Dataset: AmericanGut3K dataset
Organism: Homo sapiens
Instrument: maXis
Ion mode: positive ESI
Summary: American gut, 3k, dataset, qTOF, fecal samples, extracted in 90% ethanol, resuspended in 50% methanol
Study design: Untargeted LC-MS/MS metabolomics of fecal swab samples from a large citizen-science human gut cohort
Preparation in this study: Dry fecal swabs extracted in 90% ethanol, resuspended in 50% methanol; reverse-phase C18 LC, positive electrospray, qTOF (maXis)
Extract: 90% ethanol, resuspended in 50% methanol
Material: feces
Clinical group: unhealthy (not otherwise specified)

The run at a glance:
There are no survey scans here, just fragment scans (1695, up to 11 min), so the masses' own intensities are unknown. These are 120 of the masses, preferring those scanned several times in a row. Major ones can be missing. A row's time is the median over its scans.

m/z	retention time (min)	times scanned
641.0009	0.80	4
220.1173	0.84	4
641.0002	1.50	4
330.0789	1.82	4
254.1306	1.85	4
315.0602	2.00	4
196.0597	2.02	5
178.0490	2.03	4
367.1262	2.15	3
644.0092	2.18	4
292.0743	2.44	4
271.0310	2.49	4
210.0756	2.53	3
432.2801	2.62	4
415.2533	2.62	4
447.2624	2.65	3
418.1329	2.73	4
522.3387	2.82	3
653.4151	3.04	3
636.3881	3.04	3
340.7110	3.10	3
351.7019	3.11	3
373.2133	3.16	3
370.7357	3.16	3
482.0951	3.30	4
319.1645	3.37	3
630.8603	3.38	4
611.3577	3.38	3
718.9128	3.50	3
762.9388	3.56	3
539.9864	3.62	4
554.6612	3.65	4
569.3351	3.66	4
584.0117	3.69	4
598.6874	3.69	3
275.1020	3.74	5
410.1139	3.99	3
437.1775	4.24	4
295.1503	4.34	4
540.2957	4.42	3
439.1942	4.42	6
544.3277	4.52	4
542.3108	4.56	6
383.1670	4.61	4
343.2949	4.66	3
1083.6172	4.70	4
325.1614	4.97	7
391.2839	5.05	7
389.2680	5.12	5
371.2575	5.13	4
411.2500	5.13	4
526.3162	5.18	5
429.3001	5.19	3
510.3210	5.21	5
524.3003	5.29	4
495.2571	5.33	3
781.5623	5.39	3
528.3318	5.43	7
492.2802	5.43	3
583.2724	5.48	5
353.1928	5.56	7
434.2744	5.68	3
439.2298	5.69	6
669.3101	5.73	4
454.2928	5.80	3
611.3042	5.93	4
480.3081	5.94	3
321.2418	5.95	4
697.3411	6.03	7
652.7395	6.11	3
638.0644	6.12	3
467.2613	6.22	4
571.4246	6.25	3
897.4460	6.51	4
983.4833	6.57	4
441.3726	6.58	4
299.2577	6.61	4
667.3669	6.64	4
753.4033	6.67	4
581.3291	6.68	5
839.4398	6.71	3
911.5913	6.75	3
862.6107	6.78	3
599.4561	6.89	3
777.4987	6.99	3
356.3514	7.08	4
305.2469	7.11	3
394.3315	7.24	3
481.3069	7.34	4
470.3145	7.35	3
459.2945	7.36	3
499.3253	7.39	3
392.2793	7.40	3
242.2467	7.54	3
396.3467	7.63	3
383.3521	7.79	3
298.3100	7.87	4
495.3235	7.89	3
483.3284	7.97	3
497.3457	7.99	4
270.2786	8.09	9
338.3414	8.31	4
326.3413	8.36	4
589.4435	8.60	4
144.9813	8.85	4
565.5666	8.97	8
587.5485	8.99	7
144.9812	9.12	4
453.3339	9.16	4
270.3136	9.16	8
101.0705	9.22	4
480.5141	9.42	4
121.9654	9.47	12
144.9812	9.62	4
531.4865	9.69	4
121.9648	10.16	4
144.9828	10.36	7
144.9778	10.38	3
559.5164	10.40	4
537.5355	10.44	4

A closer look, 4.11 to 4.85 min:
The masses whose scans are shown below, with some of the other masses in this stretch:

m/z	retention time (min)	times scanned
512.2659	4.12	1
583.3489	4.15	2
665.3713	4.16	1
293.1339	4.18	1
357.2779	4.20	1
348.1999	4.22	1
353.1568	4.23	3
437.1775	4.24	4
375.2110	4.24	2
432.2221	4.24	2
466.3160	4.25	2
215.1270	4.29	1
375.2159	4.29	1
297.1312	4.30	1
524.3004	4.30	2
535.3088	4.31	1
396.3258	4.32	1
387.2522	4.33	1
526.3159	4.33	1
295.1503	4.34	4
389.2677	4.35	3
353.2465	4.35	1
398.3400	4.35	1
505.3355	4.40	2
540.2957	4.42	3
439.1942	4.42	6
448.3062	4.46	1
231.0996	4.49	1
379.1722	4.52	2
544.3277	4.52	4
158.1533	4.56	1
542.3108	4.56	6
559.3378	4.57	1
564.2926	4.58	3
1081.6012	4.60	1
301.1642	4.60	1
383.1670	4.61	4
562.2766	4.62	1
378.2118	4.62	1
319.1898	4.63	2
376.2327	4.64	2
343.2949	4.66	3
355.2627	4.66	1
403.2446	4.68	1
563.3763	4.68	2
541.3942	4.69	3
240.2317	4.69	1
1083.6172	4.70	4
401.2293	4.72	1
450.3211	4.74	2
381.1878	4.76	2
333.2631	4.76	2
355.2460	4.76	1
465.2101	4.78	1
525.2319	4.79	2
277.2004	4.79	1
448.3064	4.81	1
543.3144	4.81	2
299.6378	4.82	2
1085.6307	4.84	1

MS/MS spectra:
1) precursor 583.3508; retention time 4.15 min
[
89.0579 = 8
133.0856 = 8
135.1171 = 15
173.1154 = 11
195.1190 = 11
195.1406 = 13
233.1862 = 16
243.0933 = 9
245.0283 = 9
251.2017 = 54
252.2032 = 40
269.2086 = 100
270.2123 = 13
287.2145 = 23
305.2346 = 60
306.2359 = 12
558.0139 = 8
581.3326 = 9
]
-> By mass alone: 135.1171 C10H15+, 133.0856 C6H13O3+. Formula: undetermined. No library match.

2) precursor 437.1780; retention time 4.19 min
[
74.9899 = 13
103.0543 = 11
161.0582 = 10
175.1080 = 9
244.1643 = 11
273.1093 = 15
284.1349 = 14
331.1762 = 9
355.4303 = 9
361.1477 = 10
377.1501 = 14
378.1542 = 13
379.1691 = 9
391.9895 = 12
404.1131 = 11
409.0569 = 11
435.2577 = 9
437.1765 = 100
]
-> Tentative composition C20H30NaO9+. This scan alone may not settle the call.

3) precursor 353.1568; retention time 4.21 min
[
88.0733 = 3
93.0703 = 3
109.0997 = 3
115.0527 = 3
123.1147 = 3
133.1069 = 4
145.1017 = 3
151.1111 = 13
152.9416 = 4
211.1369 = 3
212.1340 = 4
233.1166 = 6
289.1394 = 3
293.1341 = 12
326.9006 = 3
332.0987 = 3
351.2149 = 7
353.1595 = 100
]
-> Mass differences fit C2H4O2 to 293.1341, CH2O2 + H2O to 289.1394. By mass alone: 93.0703 C7H9+. Formula: undetermined. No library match.

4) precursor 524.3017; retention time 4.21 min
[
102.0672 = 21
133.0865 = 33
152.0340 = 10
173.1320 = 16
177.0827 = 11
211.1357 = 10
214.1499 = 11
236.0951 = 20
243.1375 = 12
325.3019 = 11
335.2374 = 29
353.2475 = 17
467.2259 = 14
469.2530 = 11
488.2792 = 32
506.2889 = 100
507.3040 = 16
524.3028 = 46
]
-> Mass differences fit H2O to 506.2889, 2 H2O to 488.2792. By mass alone: 173.1320 C13H17+. Formula: undetermined. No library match.

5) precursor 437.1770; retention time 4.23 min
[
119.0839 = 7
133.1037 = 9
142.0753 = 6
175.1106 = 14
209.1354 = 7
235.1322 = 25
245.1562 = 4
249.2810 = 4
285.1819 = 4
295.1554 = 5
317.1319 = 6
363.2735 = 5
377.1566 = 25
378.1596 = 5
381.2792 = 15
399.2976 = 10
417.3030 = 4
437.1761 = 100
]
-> Tentative composition C20H30NaO9+.

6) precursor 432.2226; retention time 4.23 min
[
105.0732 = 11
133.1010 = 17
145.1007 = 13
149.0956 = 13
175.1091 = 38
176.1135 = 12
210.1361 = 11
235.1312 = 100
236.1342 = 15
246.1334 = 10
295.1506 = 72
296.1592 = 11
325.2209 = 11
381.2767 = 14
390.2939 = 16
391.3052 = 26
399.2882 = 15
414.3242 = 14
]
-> Tentative composition C20H34NO9+. Much of the strong signal is not assigned to this ion.

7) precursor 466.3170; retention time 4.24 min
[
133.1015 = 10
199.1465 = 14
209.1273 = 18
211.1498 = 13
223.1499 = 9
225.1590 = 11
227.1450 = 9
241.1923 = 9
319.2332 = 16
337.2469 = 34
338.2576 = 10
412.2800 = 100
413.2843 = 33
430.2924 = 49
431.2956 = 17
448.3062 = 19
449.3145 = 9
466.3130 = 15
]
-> The ion is C26H44NO6+. Likely class: Steroids and steroid derivatives. This scan alone may not settle the call.
Peaks: 466.3130: precursor; 448.3062: C26H42NO5+; 430.2924: C26H40NO4+; 412.2800: C23H40O6+•; 338.2576: C24H34O+•; 199.1465: C15H19+; 133.1015: C10H13+

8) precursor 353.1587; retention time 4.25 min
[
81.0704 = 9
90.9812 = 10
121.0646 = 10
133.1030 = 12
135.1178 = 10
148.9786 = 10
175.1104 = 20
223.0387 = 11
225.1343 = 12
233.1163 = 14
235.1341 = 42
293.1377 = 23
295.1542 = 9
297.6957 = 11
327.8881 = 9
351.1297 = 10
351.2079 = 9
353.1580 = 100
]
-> Mass differences fit C2H4O2 to 293.1377. By mass alone: 121.0646 C8H9O+. Formula: undetermined. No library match.

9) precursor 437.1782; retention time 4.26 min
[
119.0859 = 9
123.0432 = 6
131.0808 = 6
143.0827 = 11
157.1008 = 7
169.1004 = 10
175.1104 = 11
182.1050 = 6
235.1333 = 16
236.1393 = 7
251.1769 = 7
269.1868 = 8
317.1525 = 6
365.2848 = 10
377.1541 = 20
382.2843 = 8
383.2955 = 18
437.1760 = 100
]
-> Tentative composition C20H30NaO9+.

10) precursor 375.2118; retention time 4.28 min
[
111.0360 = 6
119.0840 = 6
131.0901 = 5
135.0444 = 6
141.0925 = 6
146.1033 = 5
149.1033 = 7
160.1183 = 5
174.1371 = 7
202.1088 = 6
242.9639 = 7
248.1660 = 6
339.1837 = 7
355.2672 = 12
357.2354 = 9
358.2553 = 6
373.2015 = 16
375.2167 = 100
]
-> Formula: undetermined. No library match.

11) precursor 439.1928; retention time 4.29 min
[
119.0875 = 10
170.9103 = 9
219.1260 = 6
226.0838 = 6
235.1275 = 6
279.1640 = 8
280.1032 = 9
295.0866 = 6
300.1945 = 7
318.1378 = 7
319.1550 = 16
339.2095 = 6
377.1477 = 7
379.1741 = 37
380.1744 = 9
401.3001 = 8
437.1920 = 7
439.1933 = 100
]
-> Tentative composition C20H32NaO9+. This scan alone may not settle the call.

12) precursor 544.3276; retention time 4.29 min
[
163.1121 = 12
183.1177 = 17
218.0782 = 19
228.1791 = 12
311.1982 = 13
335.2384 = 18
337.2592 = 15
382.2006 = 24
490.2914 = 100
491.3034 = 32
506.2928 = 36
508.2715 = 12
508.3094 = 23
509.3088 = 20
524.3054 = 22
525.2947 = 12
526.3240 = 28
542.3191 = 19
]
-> Formula: undetermined. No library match.

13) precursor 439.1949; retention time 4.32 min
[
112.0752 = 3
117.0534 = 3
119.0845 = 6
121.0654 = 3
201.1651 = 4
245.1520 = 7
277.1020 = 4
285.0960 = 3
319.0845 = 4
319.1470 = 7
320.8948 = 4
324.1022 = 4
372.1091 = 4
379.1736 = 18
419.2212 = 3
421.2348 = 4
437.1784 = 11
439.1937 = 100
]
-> Tentative composition C20H32NaO9+. This scan alone may not settle the call.

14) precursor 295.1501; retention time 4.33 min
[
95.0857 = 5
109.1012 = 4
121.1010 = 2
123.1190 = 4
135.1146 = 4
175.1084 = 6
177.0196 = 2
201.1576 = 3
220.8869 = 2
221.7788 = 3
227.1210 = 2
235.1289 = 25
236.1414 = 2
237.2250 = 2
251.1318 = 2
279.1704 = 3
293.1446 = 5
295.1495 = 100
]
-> Tentative composition C14H24NaO5+. This scan alone may not settle the call.
Peaks: 295.1495: precursor; 235.1289: C12H20NaO3+; 175.1084: C10H16NaO+; 121.1010: C9H13+; 109.1012: C8H13+; 95.0857: C7H11+

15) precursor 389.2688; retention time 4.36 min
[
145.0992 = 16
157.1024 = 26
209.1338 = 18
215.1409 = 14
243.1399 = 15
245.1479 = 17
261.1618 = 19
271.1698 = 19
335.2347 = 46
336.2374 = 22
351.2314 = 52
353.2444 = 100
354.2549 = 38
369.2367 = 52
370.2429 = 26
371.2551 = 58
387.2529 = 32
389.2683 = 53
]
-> The ion is C24H37O4+. This scan alone may not settle the call.

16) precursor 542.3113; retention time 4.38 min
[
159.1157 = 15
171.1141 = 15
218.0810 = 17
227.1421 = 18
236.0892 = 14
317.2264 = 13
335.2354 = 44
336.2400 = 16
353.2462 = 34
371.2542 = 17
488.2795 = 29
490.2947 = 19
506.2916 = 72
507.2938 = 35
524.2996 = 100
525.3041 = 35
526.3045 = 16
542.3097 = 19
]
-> Likely formula C31H43NO7 ([M+H]+, ion C31H44NO7+). Likely class: Steroids and steroid derivatives.
Peaks: 542.3097: precursor; 524.2996: C31H42NO6+; 488.2795: C31H38NO4+; 353.2462: C24H33O2+; 335.2354: C24H31O+; 317.2264: C24H29+; 227.1421: C16H19O+; 218.0810: C12H12NO3+; 159.1157: C12H15+

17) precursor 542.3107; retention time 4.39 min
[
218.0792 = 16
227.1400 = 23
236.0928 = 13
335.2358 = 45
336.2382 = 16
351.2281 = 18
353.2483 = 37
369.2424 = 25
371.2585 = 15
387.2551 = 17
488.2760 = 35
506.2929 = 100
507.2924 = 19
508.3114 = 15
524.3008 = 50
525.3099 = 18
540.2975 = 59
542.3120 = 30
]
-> Mass differences fit H2O to 524.3008. Formula: undetermined. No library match. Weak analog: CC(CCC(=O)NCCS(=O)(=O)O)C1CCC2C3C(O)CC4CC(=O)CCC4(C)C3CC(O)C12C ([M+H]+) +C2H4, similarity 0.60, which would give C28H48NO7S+.

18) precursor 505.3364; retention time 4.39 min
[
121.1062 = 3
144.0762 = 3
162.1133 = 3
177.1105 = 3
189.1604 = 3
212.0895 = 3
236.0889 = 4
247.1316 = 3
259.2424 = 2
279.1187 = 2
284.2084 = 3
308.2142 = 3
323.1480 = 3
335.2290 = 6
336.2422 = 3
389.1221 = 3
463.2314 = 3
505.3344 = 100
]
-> Tentative composition C26H49O9+. This scan alone may not settle the call.

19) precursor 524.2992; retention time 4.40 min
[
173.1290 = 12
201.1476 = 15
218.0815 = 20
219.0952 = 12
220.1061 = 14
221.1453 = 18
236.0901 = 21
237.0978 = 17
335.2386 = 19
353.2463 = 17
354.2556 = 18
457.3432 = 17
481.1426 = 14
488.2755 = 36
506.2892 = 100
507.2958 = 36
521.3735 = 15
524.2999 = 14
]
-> Tentative composition C31H42NO6+.
Peaks: 524.2999: precursor; 507.2958: C31H41NO5+•; 506.2892: C31H40NO5+; 488.2755: C31H38NO4+; 354.2556: C24H34O2+•; 353.2463: C24H33O2+; 237.0978: C12H15NO4+•; 236.0901: C12H14NO4+; 201.1476: C11H21O3+

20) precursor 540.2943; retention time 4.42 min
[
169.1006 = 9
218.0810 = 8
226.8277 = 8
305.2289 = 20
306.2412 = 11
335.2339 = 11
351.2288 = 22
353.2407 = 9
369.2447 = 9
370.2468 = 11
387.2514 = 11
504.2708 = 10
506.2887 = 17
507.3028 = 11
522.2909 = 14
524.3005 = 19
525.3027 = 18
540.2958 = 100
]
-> Mass differences fit 2 H2O to 504.2708. By mass alone: 169.1006 C13H13+. Formula: undetermined. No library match.

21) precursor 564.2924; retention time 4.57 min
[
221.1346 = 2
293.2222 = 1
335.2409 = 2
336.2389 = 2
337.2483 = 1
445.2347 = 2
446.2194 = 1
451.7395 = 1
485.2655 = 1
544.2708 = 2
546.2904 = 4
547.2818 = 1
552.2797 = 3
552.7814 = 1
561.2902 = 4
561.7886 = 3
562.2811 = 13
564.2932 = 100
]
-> Comes out with scan 16, and the two masses fit one molecule, C31H43NO7, as [M+H]+ there and [M+Na]+ here. The ion is then C31H43NNaO7+.

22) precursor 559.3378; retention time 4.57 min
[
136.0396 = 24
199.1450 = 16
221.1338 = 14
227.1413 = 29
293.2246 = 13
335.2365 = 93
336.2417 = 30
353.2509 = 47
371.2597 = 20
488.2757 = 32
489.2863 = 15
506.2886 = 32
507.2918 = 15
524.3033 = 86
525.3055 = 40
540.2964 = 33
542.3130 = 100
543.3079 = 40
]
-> Appears at about the same time as scan 16, and together they fit one molecule, C31H43NO7, as [M+H]+ there and [M+NH4]+ here. That would make the ion C31H47N2O7+.

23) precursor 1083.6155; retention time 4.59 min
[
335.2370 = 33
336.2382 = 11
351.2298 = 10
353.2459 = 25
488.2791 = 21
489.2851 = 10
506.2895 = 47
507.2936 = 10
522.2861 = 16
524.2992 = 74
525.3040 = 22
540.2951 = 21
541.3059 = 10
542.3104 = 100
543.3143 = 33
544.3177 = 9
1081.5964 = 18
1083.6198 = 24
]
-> Tentative composition C62H87N2O14+. Another ion of the same compound would help confirm this. Much of the strong signal is not assigned to this ion.

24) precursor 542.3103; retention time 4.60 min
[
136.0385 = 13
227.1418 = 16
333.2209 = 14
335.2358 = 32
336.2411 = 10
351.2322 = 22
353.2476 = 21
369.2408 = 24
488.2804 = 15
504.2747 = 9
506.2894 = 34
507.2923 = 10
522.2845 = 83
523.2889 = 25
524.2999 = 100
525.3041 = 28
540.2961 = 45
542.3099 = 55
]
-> Tentative composition C31H44NO7+. Likely class: Steroids and steroid derivatives.
Peaks: 542.3099: precursor; 524.2999: C31H42NO6+; 506.2894: C31H40NO5+; 369.2408: C24H33O3+; 353.2476: C24H33O2+; 351.2322: C24H31O2+; 335.2358: C24H31O+; 333.2209: C24H29O+; 227.1418: C16H19O+; 136.0385: C7H6NO2+

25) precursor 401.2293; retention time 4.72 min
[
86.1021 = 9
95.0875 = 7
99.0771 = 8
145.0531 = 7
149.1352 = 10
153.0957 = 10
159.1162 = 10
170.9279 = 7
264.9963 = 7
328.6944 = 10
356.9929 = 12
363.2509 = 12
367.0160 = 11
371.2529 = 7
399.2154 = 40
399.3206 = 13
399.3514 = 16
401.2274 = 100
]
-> Tentative composition C22H34NaO5+. This scan alone may not settle the call.

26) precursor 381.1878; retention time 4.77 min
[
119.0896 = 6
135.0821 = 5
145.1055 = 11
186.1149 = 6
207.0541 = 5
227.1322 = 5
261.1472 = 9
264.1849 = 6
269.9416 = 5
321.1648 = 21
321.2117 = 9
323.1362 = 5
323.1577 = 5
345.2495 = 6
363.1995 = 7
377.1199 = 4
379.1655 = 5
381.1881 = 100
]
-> Tentative composition C18H30NaO7+.

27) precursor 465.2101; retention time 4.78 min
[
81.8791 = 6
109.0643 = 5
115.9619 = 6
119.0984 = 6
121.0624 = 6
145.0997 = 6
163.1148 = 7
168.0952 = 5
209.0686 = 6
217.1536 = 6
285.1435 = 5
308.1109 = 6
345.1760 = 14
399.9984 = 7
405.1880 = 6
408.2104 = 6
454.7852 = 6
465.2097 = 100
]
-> Tentative composition C22H34NaO9+. This scan alone may not settle the call.

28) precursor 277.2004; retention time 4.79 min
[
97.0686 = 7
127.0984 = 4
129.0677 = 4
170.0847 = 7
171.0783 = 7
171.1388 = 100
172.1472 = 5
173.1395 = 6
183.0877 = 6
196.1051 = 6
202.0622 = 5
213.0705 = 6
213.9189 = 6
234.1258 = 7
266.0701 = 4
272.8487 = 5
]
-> Tentative composition C14H29O5+. This scan alone may not settle the call.

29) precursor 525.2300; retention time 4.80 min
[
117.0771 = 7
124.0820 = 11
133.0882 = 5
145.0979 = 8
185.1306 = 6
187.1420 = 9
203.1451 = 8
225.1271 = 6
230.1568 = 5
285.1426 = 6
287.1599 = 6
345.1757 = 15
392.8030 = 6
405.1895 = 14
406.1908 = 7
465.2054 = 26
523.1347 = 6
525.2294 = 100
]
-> Tentative composition C24H38NaO11+. This scan alone may not settle the call.

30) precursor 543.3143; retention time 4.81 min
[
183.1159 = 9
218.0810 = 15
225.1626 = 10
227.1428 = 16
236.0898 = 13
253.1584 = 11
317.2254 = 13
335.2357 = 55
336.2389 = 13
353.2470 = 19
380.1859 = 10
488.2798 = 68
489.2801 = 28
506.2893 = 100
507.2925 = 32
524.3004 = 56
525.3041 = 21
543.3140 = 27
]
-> Mass differences fit 3 H2O to 489.2801. Formula: undetermined. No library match.

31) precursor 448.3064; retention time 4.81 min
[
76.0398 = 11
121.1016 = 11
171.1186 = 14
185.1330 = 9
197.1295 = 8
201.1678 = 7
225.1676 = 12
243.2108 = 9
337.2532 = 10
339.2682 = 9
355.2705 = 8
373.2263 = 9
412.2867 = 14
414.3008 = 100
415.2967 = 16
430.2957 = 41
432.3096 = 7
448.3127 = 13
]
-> Tentative composition C26H42NO5+.

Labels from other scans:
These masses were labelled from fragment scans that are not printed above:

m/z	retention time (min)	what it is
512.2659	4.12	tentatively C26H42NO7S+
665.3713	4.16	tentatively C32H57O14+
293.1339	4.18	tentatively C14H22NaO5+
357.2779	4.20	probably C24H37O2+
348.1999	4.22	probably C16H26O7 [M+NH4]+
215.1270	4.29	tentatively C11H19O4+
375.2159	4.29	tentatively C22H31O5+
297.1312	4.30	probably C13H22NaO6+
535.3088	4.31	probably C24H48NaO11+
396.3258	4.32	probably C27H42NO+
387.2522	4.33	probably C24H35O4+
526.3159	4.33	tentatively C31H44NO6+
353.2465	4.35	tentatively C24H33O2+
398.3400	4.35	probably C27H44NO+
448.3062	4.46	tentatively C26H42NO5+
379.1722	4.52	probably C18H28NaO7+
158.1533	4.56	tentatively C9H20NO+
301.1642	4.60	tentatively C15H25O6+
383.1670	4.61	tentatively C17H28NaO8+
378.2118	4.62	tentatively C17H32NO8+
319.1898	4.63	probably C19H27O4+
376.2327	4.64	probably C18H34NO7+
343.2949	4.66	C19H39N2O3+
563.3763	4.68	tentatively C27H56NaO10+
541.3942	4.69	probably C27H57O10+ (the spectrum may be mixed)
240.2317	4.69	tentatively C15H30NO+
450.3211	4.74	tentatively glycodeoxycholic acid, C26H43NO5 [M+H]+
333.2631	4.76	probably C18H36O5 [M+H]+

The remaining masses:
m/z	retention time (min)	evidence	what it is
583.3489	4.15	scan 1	unknown
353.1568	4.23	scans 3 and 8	unknown
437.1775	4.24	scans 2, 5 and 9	tentatively C20H30NaO9+
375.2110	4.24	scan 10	unknown
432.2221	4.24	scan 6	tentatively C20H34NO9+ (the spectrum may be mixed)
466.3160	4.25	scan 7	probably C26H44NO6+
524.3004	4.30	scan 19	tentatively C31H42NO6+
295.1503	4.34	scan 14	tentatively C14H24NaO5+
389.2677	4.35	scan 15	probably C24H37O4+
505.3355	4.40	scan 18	tentatively C26H49O9+
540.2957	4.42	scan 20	unknown
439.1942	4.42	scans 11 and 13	tentatively C20H32NaO9+
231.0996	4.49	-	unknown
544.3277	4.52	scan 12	unknown
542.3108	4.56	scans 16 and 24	probably C31H43NO7 [M+H]+
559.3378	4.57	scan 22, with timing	probably [M+NH4]+ of the molecule that gives 542.3108 (C31H43NO7)
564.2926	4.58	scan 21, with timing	probably [M+Na]+ of the molecule that gives 542.3108 (C31H43NO7)
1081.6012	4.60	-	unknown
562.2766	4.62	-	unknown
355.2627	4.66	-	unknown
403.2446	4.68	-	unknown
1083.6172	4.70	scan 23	tentatively C62H87N2O14+ (the spectrum may be mixed)
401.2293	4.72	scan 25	tentatively C22H34NaO5+
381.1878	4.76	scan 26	tentatively C18H30NaO7+
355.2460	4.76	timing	probably [M+Na]+ of the molecule that gives 333.2631 (C18H36O5)
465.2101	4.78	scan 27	tentatively C22H34NaO9+
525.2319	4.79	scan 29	tentatively C24H38NaO11+
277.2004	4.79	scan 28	tentatively C14H29O5+
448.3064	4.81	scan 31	tentatively C26H42NO5+
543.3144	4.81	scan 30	unknown
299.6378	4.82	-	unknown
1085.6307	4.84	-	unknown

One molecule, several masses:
- At 4.56 min, 3 masses probably come from one molecule, C31H43NO7: 542.3108 [M+H]+, 564.2926 [M+Na]+ and 559.3378 [M+NH4]+.
- At 4.76 min, 2 masses probably come from one molecule, C18H36O5: 333.2631 [M+H]+ and 355.2460 [M+Na]+.